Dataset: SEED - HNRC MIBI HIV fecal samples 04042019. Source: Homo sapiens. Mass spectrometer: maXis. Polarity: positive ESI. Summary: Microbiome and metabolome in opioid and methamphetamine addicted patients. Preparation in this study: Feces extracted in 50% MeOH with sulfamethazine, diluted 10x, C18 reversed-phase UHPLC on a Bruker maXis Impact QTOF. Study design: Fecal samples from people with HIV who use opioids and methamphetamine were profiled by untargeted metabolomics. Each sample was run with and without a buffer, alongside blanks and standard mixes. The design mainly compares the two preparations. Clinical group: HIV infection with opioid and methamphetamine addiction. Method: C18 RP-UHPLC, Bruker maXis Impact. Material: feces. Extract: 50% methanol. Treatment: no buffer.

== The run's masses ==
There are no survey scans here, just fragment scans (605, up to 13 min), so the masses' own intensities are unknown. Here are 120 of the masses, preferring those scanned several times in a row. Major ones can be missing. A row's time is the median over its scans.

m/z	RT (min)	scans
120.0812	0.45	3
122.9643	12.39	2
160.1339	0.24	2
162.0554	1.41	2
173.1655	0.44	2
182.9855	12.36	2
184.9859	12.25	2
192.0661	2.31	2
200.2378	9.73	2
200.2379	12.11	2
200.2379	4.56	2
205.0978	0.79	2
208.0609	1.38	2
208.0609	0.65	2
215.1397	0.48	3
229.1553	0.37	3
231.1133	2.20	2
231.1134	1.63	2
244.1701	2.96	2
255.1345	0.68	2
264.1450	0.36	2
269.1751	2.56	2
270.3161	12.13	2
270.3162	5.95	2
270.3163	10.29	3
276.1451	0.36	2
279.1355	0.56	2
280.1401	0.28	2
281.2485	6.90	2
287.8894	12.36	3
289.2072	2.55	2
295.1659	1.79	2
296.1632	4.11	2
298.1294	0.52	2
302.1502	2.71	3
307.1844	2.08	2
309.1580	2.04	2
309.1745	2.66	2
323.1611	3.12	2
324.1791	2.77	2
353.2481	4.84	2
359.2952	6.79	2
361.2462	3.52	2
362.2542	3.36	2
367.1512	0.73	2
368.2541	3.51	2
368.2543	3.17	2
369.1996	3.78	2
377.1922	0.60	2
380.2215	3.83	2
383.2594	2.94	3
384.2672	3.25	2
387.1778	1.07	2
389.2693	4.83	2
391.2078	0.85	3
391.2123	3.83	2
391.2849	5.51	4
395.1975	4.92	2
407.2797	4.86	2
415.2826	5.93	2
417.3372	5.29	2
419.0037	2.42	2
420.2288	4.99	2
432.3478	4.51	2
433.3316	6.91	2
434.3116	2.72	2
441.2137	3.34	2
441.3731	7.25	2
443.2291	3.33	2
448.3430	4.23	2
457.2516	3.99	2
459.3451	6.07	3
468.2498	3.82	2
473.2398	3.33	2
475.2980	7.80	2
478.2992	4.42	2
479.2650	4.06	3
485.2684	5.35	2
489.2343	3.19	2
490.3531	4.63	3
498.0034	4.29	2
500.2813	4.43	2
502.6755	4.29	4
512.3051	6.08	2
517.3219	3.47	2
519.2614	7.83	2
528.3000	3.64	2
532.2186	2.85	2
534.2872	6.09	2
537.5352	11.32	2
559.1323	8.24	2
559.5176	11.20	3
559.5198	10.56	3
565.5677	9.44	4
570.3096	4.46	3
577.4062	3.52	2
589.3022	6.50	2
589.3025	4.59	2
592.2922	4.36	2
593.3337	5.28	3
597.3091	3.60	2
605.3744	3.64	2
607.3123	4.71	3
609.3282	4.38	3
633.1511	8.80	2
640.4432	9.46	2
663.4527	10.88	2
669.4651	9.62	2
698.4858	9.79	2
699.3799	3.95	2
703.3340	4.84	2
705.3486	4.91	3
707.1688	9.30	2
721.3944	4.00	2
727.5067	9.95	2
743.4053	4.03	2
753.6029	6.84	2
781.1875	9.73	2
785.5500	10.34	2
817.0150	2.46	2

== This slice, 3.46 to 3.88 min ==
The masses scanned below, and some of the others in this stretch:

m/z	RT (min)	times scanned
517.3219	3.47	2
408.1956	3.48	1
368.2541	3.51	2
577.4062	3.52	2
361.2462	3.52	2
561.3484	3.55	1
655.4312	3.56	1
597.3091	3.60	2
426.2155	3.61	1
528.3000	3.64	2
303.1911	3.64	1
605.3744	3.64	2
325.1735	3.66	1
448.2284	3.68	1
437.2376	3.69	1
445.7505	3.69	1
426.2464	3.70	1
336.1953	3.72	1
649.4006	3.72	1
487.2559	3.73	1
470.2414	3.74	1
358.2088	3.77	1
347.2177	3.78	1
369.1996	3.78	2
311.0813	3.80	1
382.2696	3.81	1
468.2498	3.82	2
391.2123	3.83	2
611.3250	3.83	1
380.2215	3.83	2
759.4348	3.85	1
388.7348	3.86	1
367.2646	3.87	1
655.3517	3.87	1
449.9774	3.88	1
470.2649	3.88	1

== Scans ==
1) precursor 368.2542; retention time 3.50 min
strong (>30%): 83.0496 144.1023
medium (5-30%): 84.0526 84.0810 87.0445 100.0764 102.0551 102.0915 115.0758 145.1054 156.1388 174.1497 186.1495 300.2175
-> By mass alone: 174.1497 C9H20NO2+, 156.1388 C9H18NO+, 102.0551 C4H8NO2+, 84.0810 C5H10N+, 83.0496 C5H7O+. Ranked ion formulas (unconfirmed): C19H34N3O4+ 0.27.

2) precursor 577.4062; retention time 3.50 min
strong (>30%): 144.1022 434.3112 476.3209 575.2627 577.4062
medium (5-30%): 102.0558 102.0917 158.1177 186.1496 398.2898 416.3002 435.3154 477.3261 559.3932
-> By mass alone: 102.0917 C5H12NO+, 102.0558 C4H8NO2+.

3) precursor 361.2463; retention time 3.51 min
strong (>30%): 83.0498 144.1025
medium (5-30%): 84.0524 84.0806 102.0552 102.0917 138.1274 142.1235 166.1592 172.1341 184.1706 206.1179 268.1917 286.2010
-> By mass alone: 172.1341 C9H18NO2+, 144.1025 C7H14NO2+, 102.0917 C5H12NO+, 102.0552 C4H8NO2+, 83.0498 C5H7O+.

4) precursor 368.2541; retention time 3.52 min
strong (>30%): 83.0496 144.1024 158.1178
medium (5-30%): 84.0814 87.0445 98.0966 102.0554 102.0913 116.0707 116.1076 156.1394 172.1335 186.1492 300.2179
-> By mass alone: 144.1024 C7H14NO2+, 116.1076 C6H14NO+, 116.0707 C5H10NO2+, 102.0554 C4H8NO2+, 83.0496 C5H7O+. Ranked ion formulas (unconfirmed): C19H34N3O4+ 0.16.

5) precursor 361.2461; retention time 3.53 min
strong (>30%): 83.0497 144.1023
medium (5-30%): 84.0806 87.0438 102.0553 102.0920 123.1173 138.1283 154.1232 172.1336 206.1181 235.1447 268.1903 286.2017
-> By mass alone: 144.1023 C7H14NO2+, 138.1283 C9H16N+, 102.0920 C5H12NO+, 102.0553 C4H8NO2+, 83.0497 C5H7O+. Ranked ion formulas (unconfirmed): C16H33N4O5+ 0.10.

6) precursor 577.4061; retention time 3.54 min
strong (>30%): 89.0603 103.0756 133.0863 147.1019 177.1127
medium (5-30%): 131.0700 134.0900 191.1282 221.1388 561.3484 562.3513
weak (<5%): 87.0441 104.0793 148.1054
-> By mass alone: 133.0863 C6H13O3+, 89.0603 C4H9O2+. Ranked ion formulas (unconfirmed): C29H57N2O9+ 0.36.

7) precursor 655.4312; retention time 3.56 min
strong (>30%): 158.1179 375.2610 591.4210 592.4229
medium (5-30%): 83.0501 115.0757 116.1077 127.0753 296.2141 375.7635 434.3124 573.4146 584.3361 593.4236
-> By mass alone: 116.1077 C6H14NO+, 83.0501 C5H7O+.

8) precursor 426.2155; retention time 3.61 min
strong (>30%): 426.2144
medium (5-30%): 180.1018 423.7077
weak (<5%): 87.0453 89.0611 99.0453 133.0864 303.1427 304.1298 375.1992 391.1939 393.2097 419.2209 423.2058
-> Tentative composition C22H28N5O4+. This scan alone may not settle the call.

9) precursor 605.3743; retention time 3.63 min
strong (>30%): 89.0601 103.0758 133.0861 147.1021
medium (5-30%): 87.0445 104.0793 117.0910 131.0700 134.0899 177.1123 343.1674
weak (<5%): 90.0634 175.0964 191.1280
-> [M+H]+ of C27H56O14; best candidate, uncertain: COCCOCCOCCOCCOCCOCCOCCOCCOCCOCCOCCOCCOCCO. (p = 0.60). Likely class: Organooxygen compounds.
Chance of each structure for C27H56O14 [M+H]+: 0.60 COCCOCCOCCOCCOCCOCCOCCOCCOCCOCCOCCOCCOCCO; 0.40 something else

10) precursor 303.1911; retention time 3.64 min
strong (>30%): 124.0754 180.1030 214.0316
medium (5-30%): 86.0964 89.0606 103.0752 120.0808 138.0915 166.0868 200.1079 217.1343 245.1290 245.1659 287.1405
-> By mass alone: 89.0606 C4H9O2+, 86.0964 C5H12N+.

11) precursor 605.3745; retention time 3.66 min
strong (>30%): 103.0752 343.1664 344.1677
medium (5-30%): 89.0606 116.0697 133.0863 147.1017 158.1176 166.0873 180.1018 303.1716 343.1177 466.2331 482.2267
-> Ion formula C27H57O14+; adduct and structure open. This scan alone may not settle the call.

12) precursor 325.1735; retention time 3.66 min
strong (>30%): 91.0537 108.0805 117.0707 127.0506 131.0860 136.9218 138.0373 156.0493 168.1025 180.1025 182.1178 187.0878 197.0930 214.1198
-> By mass alone: 131.0860 C10H11+, 127.0506 C5H7N2O2+, 117.0707 C9H9+, 108.0805 C7H10N+, 91.0537 C7H7+.

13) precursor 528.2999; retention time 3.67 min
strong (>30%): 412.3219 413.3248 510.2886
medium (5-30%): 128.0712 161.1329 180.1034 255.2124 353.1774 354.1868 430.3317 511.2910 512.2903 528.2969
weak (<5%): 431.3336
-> Losses from the precursor: H2O to 510.2886. Ion C27H46NO7S+, likely [M+H]+ of C27H45NO7S; structure open.

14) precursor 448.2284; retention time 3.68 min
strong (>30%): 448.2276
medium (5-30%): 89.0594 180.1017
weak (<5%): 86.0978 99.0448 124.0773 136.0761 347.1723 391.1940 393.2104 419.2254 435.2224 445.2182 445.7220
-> By mass alone: 136.0761 C8H10NO+, 99.0448 C5H7O2+, 89.0594 C4H9O2+.

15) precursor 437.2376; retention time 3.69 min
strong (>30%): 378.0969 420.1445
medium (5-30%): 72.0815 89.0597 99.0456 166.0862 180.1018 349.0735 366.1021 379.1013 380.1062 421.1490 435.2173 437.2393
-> By mass alone: 89.0597 C4H9O2+, 72.0815 C4H10N+.

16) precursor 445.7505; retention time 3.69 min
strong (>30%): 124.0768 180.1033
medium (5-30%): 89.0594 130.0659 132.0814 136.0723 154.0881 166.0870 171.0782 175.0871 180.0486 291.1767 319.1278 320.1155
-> By mass alone: 132.0814 C9H10N+, 130.0659 C9H8N+, 124.0768 C7H10NO+, 89.0594 C4H9O2+.

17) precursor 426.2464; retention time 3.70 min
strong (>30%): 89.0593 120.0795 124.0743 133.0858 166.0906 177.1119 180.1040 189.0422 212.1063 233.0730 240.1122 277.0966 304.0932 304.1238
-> By mass alone: 89.0593 C4H9O2+.

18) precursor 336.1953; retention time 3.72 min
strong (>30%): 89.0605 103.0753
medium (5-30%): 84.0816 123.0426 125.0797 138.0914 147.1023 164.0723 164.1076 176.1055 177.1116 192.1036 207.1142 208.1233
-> By mass alone: 164.1076 C10H14NO+, 147.1023 C7H15O3+, 89.0605 C4H9O2+, 84.0816 C5H10N+.

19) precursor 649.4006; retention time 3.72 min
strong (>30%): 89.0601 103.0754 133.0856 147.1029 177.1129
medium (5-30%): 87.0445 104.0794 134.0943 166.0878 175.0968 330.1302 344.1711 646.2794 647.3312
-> [M+H]+ of C29H60O15; best candidate, uncertain: COCCOCCOCCOCCOCCOCCOCCOCCOCCOCCOCCOCCOCCOCCO. (p = 0.66).
Chance of each structure for C29H60O15 [M+H]+: 0.66 COCCOCCOCCOCCOCCOCCOCCOCCOCCOCCOCCOCCOCCOCCO; 0.34 something else

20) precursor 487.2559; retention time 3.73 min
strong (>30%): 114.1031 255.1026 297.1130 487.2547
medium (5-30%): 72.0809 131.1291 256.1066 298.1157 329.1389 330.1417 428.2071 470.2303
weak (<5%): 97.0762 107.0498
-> Losses from the precursor: NH3 to 470.2303. Ion C25H35N4O6+, likely [M+H]+ of C25H34N4O6; structure open. (p = 0.84)

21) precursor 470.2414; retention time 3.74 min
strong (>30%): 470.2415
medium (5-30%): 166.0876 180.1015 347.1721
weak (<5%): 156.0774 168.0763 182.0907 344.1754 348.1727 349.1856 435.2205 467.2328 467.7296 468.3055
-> By mass alone: 168.0763 C7H10N3O2+, 166.0876 C9H12NO2+.

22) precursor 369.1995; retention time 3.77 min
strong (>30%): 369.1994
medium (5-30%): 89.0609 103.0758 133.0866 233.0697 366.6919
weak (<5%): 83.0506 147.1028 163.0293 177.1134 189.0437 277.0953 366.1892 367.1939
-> By mass alone: 147.1028 C7H15O3+, 133.0866 C6H13O3+, 103.0758 C5H11O2+.

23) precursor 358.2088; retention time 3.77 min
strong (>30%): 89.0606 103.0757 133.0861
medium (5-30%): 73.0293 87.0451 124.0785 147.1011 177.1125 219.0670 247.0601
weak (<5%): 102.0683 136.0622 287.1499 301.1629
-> By mass alone: 103.0757 C5H11O2+, 89.0606 C4H9O2+, 87.0451 C4H7O2+, 73.0293 C3H5O2+. Ranked ion formulas (unconfirmed): C14H32NO9+ 0.15.

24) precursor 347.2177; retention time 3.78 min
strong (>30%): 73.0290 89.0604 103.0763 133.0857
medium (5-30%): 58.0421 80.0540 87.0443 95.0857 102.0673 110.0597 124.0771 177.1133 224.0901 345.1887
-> By mass alone: 103.0763 C5H11O2+, 95.0857 C7H11+, 89.0604 C4H9O2+, 87.0443 C4H7O2+, 73.0290 C3H5O2+. Ranked ion formulas (unconfirmed): C16H31N2O6+ 0.30.

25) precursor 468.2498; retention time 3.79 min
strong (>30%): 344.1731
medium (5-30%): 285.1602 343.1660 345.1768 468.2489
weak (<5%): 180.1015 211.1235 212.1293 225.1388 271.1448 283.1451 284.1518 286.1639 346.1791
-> Tentative composition C26H34N3O5+. This scan alone may not settle the call. (p = 0.75)

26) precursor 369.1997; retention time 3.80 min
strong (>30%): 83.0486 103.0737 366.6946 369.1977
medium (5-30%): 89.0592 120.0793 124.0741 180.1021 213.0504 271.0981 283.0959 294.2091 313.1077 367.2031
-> By mass alone: 89.0592 C4H9O2+.

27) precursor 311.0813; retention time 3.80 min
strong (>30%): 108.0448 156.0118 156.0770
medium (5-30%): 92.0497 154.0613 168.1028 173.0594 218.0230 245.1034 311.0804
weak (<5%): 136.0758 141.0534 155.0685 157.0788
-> Neutral formula C12H14N4O4S ([M+H]+); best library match Sulfadimethoxine, SMILES COc1cc(NS(=O)(=O)c2ccc(N)cc2)nc(OC)n1. The spectrum does not separate it from Sulfadoxine (COc1ncnc(NS(=O)(=O)c2ccc(N)cc2)c1OC). Class: Benzene and substituted derivatives.

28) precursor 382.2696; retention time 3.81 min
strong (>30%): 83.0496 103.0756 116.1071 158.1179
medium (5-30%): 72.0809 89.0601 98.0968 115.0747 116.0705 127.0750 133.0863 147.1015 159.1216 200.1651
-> By mass alone: 133.0863 C6H13O3+, 116.0705 C5H10NO2+, 98.0968 C6H12N+, 89.0601 C4H9O2+, 83.0496 C5H7O+. Ranked ion formulas (unconfirmed): C20H36N3O4+ 0.12.

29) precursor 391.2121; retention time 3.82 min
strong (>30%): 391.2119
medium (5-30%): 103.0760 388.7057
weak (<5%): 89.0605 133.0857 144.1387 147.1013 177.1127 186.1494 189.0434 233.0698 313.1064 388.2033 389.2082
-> By mass alone: 144.1387 C8H18NO+, 103.0760 C5H11O2+, 89.0605 C4H9O2+.

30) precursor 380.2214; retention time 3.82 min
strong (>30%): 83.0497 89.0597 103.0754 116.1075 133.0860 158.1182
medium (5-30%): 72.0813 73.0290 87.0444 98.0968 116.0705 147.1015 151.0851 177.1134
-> By mass alone: 158.1182 C8H16NO2+, 116.1075 C6H14NO+, 116.0705 C5H10NO2+, 89.0597 C4H9O2+, 83.0497 C5H7O+. Ranked ion formulas (unconfirmed): C16H34N3O5S+ 0.12.

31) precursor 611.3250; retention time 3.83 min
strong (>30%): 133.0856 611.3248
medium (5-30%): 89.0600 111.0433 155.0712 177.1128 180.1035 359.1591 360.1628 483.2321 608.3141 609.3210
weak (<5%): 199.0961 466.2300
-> By mass alone: 155.0712 C8H11O3+, 89.0600 C4H9O2+.

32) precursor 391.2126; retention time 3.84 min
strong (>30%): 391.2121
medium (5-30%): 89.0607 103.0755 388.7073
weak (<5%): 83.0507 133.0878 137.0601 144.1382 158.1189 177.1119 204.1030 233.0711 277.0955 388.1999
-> By mass alone: 158.1189 C8H16NO2+, 89.0607 C4H9O2+.

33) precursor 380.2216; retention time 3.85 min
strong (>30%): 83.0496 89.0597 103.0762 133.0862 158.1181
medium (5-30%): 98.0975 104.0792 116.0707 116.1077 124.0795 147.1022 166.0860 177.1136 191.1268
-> By mass alone: 158.1181 C8H16NO2+, 116.1077 C6H14NO+, 103.0762 C5H11O2+, 89.0597 C4H9O2+, 83.0496 C5H7O+. Ranked ion formulas (unconfirmed): C16H34N3O5S+ 0.09.

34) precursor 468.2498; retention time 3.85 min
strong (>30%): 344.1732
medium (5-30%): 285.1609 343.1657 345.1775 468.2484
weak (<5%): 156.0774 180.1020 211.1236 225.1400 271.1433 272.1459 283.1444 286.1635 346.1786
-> Ion formula C26H34N3O5+; adduct and structure open. May be an in-source fragment. (p = 0.96)

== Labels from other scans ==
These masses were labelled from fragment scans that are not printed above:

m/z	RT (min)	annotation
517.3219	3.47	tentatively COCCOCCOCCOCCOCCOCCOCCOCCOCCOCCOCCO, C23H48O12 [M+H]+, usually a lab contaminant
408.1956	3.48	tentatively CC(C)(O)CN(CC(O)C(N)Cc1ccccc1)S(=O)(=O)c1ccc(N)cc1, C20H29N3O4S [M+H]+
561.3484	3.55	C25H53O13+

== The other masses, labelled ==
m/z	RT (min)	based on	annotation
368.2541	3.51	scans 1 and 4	unlabelled
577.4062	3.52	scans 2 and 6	unlabelled
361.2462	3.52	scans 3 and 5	unlabelled
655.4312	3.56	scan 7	unlabelled
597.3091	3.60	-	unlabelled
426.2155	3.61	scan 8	tentatively C22H28N5O4+
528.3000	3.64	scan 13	probably C27H45NO7S [M+H]+
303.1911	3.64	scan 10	unlabelled
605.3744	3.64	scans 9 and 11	tentatively COCCOCCOCCOCCOCCOCCOCCOCCOCCOCCOCCOCCOCCO, C27H56O14 [M+H]+, usually a lab contaminant
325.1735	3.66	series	probably a PEG-type polymer or detergent, one of a series with steps of C2H4O
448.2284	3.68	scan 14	unlabelled
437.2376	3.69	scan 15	unlabelled
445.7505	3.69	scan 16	unlabelled
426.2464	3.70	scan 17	unlabelled
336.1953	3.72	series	probably a PEG-type polymer or detergent, one of a series with steps of C2H4O
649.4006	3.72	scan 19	tentatively COCCOCCOCCOCCOCCOCCOCCOCCOCCOCCOCCOCCOCCOCCO, C29H60O15 [M+H]+, usually a lab contaminant
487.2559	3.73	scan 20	probably C25H34N4O6 [M+H]+
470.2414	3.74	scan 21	unlabelled
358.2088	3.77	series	probably a PEG-type polymer or detergent, one of a series with steps of C2H4O
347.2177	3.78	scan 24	unlabelled
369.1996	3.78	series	probably a PEG-type polymer or detergent, one of a series with steps of C2H4O
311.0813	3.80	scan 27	putatively Sulfadimethoxine or an isomer, C12H14N4O4S [M+H]+, often an added standard
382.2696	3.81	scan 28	unlabelled
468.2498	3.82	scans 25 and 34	tentatively C26H34N3O5+
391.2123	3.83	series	probably a PEG-type polymer or detergent, one of a series with steps of C2H4O
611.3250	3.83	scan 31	unlabelled
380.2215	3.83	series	probably a PEG-type polymer or detergent, one of a series with steps of C2H4O
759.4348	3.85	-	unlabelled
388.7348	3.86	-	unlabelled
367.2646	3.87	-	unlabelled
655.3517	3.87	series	probably a PEG-type polymer or detergent, one of a series with steps of C2H4O
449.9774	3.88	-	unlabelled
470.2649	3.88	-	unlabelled